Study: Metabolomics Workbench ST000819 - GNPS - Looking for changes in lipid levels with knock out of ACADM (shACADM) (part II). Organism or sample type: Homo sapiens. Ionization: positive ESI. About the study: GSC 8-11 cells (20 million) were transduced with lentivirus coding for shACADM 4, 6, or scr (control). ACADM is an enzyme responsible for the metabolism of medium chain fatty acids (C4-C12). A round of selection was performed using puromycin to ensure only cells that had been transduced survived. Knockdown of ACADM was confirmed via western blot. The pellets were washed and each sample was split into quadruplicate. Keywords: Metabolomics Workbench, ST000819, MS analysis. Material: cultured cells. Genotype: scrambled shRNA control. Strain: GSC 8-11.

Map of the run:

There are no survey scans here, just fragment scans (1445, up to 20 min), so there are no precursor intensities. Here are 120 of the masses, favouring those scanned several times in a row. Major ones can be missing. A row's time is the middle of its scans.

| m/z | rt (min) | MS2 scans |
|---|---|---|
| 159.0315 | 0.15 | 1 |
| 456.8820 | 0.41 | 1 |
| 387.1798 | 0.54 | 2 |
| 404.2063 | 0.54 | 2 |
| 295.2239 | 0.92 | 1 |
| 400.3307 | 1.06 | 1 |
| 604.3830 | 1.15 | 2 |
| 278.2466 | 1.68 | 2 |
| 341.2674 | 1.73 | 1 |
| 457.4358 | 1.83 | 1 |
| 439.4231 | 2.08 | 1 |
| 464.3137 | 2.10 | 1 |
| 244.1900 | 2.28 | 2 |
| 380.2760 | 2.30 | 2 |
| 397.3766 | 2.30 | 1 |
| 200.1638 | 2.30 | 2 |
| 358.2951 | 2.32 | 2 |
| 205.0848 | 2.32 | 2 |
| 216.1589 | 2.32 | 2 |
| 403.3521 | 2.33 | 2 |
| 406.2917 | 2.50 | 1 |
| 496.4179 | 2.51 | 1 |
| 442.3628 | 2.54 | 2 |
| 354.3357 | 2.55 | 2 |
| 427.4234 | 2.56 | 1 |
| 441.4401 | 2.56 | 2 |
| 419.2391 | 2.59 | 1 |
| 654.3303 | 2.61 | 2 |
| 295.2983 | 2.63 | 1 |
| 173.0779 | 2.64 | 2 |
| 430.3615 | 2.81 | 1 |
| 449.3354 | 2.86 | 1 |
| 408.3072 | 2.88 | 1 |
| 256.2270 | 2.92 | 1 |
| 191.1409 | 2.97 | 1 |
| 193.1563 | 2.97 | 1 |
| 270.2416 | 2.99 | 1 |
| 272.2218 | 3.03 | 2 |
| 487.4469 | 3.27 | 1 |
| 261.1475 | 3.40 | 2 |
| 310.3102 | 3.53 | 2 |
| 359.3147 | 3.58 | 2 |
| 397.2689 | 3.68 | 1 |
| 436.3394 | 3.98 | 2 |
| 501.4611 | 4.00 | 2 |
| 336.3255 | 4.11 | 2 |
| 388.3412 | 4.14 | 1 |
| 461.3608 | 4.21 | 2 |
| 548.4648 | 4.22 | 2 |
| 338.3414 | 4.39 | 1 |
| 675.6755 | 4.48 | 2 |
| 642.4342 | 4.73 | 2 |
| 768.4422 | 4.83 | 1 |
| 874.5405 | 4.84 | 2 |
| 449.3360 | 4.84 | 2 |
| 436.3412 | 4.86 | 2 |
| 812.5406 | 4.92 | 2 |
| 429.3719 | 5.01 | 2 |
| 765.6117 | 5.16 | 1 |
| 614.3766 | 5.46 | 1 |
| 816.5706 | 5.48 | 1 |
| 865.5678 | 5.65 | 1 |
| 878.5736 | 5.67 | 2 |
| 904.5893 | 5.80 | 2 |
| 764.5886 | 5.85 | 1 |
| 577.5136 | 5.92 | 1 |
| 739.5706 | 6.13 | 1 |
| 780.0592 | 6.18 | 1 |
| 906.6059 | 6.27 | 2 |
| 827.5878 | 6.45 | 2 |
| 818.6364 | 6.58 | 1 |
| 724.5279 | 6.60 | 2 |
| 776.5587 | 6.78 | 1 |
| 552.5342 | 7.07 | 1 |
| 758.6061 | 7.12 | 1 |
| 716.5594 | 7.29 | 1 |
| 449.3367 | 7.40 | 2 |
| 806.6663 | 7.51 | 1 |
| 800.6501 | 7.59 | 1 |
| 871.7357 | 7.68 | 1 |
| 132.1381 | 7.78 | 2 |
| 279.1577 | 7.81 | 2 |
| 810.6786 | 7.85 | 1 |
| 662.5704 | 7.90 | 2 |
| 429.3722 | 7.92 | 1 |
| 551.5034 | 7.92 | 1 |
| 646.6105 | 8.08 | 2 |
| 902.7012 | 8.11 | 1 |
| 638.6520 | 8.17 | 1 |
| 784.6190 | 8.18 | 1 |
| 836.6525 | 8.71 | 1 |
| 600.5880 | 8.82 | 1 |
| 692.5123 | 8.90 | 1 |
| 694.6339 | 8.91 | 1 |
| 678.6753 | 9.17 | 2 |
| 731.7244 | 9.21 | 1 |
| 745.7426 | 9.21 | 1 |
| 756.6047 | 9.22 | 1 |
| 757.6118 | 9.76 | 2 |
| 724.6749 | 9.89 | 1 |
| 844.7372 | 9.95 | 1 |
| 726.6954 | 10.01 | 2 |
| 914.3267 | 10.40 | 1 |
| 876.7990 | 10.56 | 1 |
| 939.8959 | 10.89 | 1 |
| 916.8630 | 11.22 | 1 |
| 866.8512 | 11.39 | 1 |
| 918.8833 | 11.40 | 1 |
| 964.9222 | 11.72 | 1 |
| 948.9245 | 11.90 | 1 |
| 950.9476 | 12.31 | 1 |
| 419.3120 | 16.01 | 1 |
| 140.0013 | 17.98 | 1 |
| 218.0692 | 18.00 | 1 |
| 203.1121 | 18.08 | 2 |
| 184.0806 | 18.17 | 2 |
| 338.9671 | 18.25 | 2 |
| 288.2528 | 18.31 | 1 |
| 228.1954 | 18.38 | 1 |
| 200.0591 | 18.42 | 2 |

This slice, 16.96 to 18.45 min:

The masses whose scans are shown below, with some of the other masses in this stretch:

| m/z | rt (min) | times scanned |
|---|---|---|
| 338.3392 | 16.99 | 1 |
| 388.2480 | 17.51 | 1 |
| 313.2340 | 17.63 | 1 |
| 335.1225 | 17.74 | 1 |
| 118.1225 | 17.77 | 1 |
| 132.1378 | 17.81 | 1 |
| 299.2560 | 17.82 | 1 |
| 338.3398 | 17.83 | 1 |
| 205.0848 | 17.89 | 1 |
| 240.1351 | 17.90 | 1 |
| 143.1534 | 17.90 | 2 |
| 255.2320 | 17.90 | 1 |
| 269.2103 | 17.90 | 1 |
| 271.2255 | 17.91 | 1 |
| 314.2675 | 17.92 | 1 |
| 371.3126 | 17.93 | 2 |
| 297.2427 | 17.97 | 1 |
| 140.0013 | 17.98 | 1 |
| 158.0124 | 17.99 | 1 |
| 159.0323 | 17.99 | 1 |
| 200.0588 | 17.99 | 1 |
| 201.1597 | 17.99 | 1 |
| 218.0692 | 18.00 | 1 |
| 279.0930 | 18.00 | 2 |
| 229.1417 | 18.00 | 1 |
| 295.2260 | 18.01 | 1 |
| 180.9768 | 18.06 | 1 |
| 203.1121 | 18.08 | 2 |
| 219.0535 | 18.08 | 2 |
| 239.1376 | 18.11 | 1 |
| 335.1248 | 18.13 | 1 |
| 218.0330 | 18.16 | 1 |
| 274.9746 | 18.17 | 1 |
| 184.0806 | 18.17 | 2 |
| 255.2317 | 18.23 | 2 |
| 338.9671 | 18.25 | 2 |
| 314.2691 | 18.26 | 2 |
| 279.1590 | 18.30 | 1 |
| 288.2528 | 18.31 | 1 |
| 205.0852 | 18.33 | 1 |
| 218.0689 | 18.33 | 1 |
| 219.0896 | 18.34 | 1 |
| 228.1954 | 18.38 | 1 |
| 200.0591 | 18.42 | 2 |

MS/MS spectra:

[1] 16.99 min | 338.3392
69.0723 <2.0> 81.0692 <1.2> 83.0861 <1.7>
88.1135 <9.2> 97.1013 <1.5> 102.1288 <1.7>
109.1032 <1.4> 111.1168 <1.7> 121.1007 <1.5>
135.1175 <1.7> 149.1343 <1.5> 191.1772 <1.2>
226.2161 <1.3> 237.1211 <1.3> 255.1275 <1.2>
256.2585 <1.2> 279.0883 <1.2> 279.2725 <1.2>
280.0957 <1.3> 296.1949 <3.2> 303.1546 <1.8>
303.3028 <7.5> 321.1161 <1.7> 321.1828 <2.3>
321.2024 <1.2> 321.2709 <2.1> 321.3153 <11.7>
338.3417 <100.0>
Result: Best ion formula, uncertain: C22H44NO+.

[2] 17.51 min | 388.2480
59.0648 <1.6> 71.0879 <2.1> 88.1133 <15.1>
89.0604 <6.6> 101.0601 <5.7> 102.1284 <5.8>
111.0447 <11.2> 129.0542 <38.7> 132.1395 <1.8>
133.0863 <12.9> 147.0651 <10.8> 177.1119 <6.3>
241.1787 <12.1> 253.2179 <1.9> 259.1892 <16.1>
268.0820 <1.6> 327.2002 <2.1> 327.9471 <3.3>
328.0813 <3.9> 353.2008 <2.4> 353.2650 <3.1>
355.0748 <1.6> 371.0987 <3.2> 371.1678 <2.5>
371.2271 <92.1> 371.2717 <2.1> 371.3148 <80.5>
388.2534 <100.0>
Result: Low-mass fragments fit 133.0863 C6H13O3+, 111.0447 C6H7O2+, 102.1284 C6H16N+, 89.0604 C4H9O2+. No formula scored well. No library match.

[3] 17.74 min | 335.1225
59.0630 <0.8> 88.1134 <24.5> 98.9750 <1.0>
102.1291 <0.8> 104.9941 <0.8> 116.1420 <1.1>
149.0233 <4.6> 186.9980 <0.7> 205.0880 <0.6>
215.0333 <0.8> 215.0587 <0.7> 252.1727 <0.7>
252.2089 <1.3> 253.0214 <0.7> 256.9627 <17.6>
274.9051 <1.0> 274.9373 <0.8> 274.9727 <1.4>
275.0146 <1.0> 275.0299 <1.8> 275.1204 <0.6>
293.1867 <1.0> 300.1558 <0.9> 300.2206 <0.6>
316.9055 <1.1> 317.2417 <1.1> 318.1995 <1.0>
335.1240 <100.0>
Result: Best ion formula, uncertain: C19H20NaO4+. This ion alone may not settle the call.

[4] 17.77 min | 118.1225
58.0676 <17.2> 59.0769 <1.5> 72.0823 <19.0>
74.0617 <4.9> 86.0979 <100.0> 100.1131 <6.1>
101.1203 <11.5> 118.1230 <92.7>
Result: Best ion formula, uncertain: C6H16NO+. This spectrum alone may not be enough to confirm it.

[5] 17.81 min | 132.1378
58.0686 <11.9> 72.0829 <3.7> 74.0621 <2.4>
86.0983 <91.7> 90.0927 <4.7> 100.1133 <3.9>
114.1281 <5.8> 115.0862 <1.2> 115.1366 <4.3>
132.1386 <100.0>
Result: Best ion formula, uncertain: C7H18NO+. This spectrum alone may not be enough to confirm it. Some main peaks are unassigned, so the spectrum may be mixed.

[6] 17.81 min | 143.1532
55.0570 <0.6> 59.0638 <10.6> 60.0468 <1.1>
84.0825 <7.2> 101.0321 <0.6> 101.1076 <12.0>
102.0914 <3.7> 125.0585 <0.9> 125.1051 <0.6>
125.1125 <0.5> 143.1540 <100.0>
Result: Best ion formula, uncertain: C8H19N2+. This spectrum alone may not be enough to confirm it.

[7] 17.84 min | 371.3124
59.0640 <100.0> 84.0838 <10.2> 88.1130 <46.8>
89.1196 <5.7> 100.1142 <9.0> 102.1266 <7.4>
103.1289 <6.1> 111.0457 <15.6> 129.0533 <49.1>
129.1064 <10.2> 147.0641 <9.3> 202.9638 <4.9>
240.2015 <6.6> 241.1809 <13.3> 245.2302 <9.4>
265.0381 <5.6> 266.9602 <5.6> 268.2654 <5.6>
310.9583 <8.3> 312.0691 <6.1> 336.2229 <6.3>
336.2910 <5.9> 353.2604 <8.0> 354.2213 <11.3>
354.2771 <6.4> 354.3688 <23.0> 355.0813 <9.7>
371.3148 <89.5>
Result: Low-mass fragments fit 102.1266 C6H16N+, 88.1130 C5H14N+. No formula scored well. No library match.

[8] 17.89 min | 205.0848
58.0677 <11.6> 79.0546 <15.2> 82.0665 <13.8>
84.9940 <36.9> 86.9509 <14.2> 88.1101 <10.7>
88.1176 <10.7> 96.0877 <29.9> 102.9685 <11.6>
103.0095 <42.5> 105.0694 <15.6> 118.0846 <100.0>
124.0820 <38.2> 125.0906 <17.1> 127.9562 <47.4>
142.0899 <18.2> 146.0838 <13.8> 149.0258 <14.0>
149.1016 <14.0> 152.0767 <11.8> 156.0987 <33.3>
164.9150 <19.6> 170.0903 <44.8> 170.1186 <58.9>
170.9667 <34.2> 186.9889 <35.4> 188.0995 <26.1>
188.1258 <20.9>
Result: Best ion formula, uncertain: C12H13O3+. This spectrum alone may not be enough to confirm it. Some main peaks are unassigned, so the spectrum may be mixed.

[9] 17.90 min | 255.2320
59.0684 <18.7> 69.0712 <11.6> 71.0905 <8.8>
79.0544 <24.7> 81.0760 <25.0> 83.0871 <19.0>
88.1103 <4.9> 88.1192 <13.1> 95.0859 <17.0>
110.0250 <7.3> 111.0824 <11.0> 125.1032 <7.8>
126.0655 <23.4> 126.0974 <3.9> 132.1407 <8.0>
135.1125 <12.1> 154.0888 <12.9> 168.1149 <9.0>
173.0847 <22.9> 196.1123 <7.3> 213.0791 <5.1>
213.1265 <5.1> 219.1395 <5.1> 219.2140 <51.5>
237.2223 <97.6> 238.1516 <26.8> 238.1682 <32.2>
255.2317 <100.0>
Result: Ion C16H31O2+, likely [M+H]+ of C16H30O2; structure open.

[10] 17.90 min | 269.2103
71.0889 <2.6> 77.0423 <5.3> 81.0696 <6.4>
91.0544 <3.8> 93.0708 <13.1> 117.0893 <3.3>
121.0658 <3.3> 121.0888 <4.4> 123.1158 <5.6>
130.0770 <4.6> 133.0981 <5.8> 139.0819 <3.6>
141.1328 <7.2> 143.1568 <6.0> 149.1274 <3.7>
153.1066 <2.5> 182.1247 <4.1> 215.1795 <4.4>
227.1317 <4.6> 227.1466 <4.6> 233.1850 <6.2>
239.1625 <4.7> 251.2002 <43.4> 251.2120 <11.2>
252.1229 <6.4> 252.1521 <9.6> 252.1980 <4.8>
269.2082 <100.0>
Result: Mass differences fit H2O to 251.2002, 3 H2O to 215.1795. Ranked ion formulas (unconfirmed): C16H29O3+ 0.91. If C16H29O3+: fragment formulas: 251.2002 C16H27O2+, 239.1625 C14H23O3+, 215.1795 C16H23+, 123.1158 C9H15+, 121.0658 C8H9O+, 93.0708 C7H9+, 91.0544 C7H7+, 81.0696 C6H9+. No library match.

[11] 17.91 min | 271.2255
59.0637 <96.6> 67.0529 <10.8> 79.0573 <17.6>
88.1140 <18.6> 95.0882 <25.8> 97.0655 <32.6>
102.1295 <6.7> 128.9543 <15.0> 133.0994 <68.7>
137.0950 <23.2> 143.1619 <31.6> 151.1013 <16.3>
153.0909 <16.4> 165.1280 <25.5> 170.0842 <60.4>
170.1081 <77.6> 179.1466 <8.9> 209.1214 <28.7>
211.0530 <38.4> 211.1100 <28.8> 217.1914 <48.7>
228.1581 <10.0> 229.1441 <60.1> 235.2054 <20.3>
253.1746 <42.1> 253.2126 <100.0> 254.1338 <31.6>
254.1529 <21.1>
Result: Best ion formula, uncertain: C16H31O3+.

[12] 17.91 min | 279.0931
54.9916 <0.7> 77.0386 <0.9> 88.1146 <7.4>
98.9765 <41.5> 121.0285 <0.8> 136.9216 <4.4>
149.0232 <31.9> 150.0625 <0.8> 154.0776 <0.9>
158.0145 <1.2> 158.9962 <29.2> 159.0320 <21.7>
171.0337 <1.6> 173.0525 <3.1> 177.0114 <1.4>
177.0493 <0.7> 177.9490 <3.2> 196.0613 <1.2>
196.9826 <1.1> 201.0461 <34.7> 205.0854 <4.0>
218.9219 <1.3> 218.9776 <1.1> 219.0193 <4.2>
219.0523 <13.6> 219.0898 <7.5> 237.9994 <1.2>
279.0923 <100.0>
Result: Ion formula C18H16OP+; adduct and structure open. Some main peaks are unassigned, so the spectrum may be mixed.

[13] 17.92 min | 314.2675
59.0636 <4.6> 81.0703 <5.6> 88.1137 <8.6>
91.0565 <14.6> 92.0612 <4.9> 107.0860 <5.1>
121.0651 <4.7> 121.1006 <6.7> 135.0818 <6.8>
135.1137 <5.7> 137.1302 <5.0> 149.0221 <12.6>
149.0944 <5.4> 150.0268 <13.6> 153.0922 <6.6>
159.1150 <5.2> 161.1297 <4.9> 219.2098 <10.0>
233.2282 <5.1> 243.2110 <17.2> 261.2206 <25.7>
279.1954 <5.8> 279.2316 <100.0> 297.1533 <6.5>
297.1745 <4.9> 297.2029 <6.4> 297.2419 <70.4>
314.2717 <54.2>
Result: Mass differences fit NH3 to 297.2419, H2O + NH3 to 279.2316. Ranked ion formulas (unconfirmed): C18H36NO3+ 0.91. If C18H36NO3+: assigned ions: 297.2419 C18H33O3+, 279.2316 C18H31O2+, 261.2206 C18H29O+, 243.2110 C18H27+, 219.2098 C16H27+, 121.1006 C9H13+, 121.0651 C8H9O+, 107.0860 C8H11+, 81.0703 C6H9+. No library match.

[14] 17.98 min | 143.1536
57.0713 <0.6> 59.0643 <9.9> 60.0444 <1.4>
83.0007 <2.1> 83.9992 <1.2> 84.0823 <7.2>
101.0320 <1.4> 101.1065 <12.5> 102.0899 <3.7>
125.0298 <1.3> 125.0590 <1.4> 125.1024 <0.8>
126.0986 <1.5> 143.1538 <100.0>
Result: Best ion formula, uncertain: C8H19N2+. This spectrum alone may not be enough to confirm it.

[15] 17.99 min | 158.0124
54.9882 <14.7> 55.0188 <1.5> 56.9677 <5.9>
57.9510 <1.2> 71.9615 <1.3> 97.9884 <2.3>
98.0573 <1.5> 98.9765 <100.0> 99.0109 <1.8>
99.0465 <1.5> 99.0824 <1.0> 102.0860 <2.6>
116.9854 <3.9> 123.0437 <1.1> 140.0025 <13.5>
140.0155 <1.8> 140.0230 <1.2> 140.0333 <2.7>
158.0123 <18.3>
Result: Reads as inorganic or metal-containing ion.

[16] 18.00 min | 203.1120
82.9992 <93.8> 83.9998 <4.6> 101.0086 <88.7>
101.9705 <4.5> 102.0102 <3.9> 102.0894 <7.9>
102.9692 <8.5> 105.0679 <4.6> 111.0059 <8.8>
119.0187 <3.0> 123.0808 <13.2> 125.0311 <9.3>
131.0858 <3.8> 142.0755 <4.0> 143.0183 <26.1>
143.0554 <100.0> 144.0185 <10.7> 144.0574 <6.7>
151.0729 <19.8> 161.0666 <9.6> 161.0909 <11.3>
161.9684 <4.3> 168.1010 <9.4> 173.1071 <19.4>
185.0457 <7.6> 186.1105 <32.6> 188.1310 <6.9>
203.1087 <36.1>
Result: Low-mass fragments fit 161.0909 C6H13N2O3+. No formula scored well. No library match.

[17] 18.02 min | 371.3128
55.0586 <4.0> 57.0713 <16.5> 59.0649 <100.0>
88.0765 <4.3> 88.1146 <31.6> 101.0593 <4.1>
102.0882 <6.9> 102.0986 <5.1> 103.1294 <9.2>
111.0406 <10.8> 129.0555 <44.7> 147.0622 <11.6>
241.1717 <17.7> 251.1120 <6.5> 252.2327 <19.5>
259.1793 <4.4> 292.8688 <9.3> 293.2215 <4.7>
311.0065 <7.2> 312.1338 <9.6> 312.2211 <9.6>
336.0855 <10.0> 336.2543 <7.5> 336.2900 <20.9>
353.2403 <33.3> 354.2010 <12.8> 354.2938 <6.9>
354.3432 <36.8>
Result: Best ion formula, uncertain: C22H43O4+. This spectrum alone may not be enough to confirm it.

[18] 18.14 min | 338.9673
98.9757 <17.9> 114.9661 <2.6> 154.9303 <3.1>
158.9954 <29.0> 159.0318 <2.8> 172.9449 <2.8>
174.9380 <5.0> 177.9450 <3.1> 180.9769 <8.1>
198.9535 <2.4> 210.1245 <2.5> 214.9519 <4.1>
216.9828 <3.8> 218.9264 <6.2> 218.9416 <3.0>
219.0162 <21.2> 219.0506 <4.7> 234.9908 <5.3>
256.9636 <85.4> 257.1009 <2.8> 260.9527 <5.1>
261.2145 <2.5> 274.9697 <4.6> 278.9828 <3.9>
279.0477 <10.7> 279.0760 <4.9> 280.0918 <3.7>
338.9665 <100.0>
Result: Reads as inorganic or metal-containing ion.

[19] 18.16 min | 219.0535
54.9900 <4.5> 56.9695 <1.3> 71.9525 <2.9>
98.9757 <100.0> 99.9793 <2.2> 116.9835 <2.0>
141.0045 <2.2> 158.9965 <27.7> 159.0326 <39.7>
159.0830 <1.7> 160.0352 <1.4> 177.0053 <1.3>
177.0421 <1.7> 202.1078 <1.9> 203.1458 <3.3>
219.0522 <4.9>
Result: Reads as metal adduct ion.

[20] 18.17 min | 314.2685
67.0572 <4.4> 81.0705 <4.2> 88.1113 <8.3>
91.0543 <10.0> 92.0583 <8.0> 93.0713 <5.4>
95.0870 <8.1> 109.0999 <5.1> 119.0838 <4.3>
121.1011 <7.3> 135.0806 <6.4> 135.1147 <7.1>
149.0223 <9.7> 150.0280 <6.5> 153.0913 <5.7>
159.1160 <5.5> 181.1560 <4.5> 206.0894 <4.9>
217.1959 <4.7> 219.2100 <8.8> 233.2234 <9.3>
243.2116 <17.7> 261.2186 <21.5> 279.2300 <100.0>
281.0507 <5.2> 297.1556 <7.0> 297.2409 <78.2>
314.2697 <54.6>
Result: Ion C18H36NO3+, likely [M+NH4]+ of C18H32O3; structure open.
Peak assignments:
- 314.2697 = precursor
- 297.2409 = C18H33O3+ loss of NH3
- 279.2300 = C18H31O2+ loss of H2O + NH3
- 243.2116 = C18H27+
- 219.2100 = C16H27+
- 217.1959 = C16H25+
- 159.1160 = C12H15+
- 153.0913 = C9H13O2+
- 135.0806 = C9H11O+
- 121.1011 = C9H13+
- 109.0999 = C8H13+
- 91.0543 = C7H7+
- 81.0705 = C6H9+

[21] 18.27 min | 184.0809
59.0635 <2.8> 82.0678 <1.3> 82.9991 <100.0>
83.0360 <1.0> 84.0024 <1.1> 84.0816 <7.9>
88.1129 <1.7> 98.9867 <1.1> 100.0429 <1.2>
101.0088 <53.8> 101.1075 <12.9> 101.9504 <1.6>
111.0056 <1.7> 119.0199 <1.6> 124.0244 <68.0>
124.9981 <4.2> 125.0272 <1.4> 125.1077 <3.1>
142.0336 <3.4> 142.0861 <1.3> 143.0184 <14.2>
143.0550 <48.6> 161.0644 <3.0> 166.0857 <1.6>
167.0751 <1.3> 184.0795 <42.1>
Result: Low-mass fragments fit 84.0816 C5H10N+. No formula scored well. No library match.

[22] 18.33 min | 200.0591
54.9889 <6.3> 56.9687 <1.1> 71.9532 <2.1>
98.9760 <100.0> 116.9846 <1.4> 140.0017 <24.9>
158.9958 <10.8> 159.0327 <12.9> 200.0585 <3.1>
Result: Reads as calcium adduct ion (CaC7H14NO3+).

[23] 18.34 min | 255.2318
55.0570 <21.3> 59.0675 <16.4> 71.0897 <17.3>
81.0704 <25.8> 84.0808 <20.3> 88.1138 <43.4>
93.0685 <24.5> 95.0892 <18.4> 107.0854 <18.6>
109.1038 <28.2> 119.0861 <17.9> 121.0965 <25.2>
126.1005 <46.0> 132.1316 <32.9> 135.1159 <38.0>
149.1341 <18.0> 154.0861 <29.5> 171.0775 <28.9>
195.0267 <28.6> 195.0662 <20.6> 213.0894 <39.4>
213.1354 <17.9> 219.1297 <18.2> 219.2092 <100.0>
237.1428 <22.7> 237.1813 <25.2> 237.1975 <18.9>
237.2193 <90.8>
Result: Low-mass fragments fit 81.0704 C6H9+. No formula scored well. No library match.

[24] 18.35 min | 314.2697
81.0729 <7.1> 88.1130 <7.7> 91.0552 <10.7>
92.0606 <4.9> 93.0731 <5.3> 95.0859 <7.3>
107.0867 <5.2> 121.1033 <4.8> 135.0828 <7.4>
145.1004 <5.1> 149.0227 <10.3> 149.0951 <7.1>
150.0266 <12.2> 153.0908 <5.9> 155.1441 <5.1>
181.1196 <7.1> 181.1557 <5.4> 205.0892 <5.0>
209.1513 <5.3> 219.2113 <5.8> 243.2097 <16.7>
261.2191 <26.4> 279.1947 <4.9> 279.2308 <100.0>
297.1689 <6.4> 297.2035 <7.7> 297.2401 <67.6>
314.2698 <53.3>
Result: Ion C18H36NO3+, likely [M+NH4]+ of C18H32O3; structure open.
Peak assignments:
- 314.2698 = precursor
- 297.2401 = C18H33O3+ loss of NH3
- 279.2308 = C18H31O2+ loss of H2O + NH3
- 261.2191 = C18H29O+ loss of 2 H2O + NH3
- 243.2097 = C18H27+
- 219.2113 = C16H27+
- 153.0908 = C9H13O2+
- 149.0951 = C10H13O+
- 145.1004 = C11H13+
- 95.0859 = C7H11+
- 91.0552 = C7H7+

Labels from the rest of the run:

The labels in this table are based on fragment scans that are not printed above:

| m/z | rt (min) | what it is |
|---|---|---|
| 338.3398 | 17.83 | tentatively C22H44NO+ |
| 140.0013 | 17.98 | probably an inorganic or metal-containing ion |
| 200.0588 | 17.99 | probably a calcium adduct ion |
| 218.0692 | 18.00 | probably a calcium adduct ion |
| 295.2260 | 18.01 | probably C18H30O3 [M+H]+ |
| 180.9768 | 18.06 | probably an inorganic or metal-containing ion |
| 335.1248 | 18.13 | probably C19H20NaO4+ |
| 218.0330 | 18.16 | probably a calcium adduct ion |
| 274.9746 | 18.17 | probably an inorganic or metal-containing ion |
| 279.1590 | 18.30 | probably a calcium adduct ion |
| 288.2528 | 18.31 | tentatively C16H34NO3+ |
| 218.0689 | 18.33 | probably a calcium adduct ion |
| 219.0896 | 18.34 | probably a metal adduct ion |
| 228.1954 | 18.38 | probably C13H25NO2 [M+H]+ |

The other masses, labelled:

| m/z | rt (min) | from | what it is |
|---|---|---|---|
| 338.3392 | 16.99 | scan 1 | tentatively C22H44NO+ |
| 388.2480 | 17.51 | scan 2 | unknown |
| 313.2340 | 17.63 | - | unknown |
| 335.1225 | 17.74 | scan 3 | tentatively C19H20NaO4+ |
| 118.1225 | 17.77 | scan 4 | tentatively C6H16NO+ |
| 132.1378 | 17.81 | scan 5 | tentatively C7H18NO+ (the spectrum may be mixed) |
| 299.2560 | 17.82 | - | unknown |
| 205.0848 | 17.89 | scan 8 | tentatively C12H13O3+ (the spectrum may be mixed) |
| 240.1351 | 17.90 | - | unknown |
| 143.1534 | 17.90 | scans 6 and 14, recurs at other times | tentatively C8H19N2+ (perhaps background, or a peak's tail) |
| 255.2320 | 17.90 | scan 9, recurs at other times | probably C16H30O2 [M+H]+ (perhaps background, or a peak's tail) |
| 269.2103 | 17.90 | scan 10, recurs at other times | unknown (perhaps background, or a peak's tail) |
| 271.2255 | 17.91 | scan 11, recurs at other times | tentatively C16H31O3+ (perhaps background, or a peak's tail) |
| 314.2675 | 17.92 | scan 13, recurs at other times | unknown (perhaps background, or a peak's tail) |
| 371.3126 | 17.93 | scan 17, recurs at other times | tentatively C22H43O4+ (perhaps background, or a peak's tail) |
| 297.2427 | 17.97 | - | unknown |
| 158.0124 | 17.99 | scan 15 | probably an inorganic or metal-containing ion |
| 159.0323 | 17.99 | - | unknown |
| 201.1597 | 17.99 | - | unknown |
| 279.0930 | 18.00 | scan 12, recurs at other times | probably C18H16OP+ (the spectrum may be mixed) (perhaps background, or a peak's tail) |
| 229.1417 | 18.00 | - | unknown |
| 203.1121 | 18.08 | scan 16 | unknown |
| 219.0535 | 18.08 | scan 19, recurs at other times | probably a metal adduct ion (perhaps background, or a peak's tail) |
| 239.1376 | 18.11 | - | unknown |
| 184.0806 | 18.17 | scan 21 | unknown |
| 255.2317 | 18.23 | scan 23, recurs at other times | unknown (perhaps background, or a peak's tail) |
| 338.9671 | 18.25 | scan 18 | probably an inorganic or metal-containing ion |
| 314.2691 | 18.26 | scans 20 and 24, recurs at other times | probably C18H32O3 [M+NH4]+ (perhaps background, or a peak's tail) |
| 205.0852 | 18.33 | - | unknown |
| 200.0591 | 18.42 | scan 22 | probably a calcium adduct ion |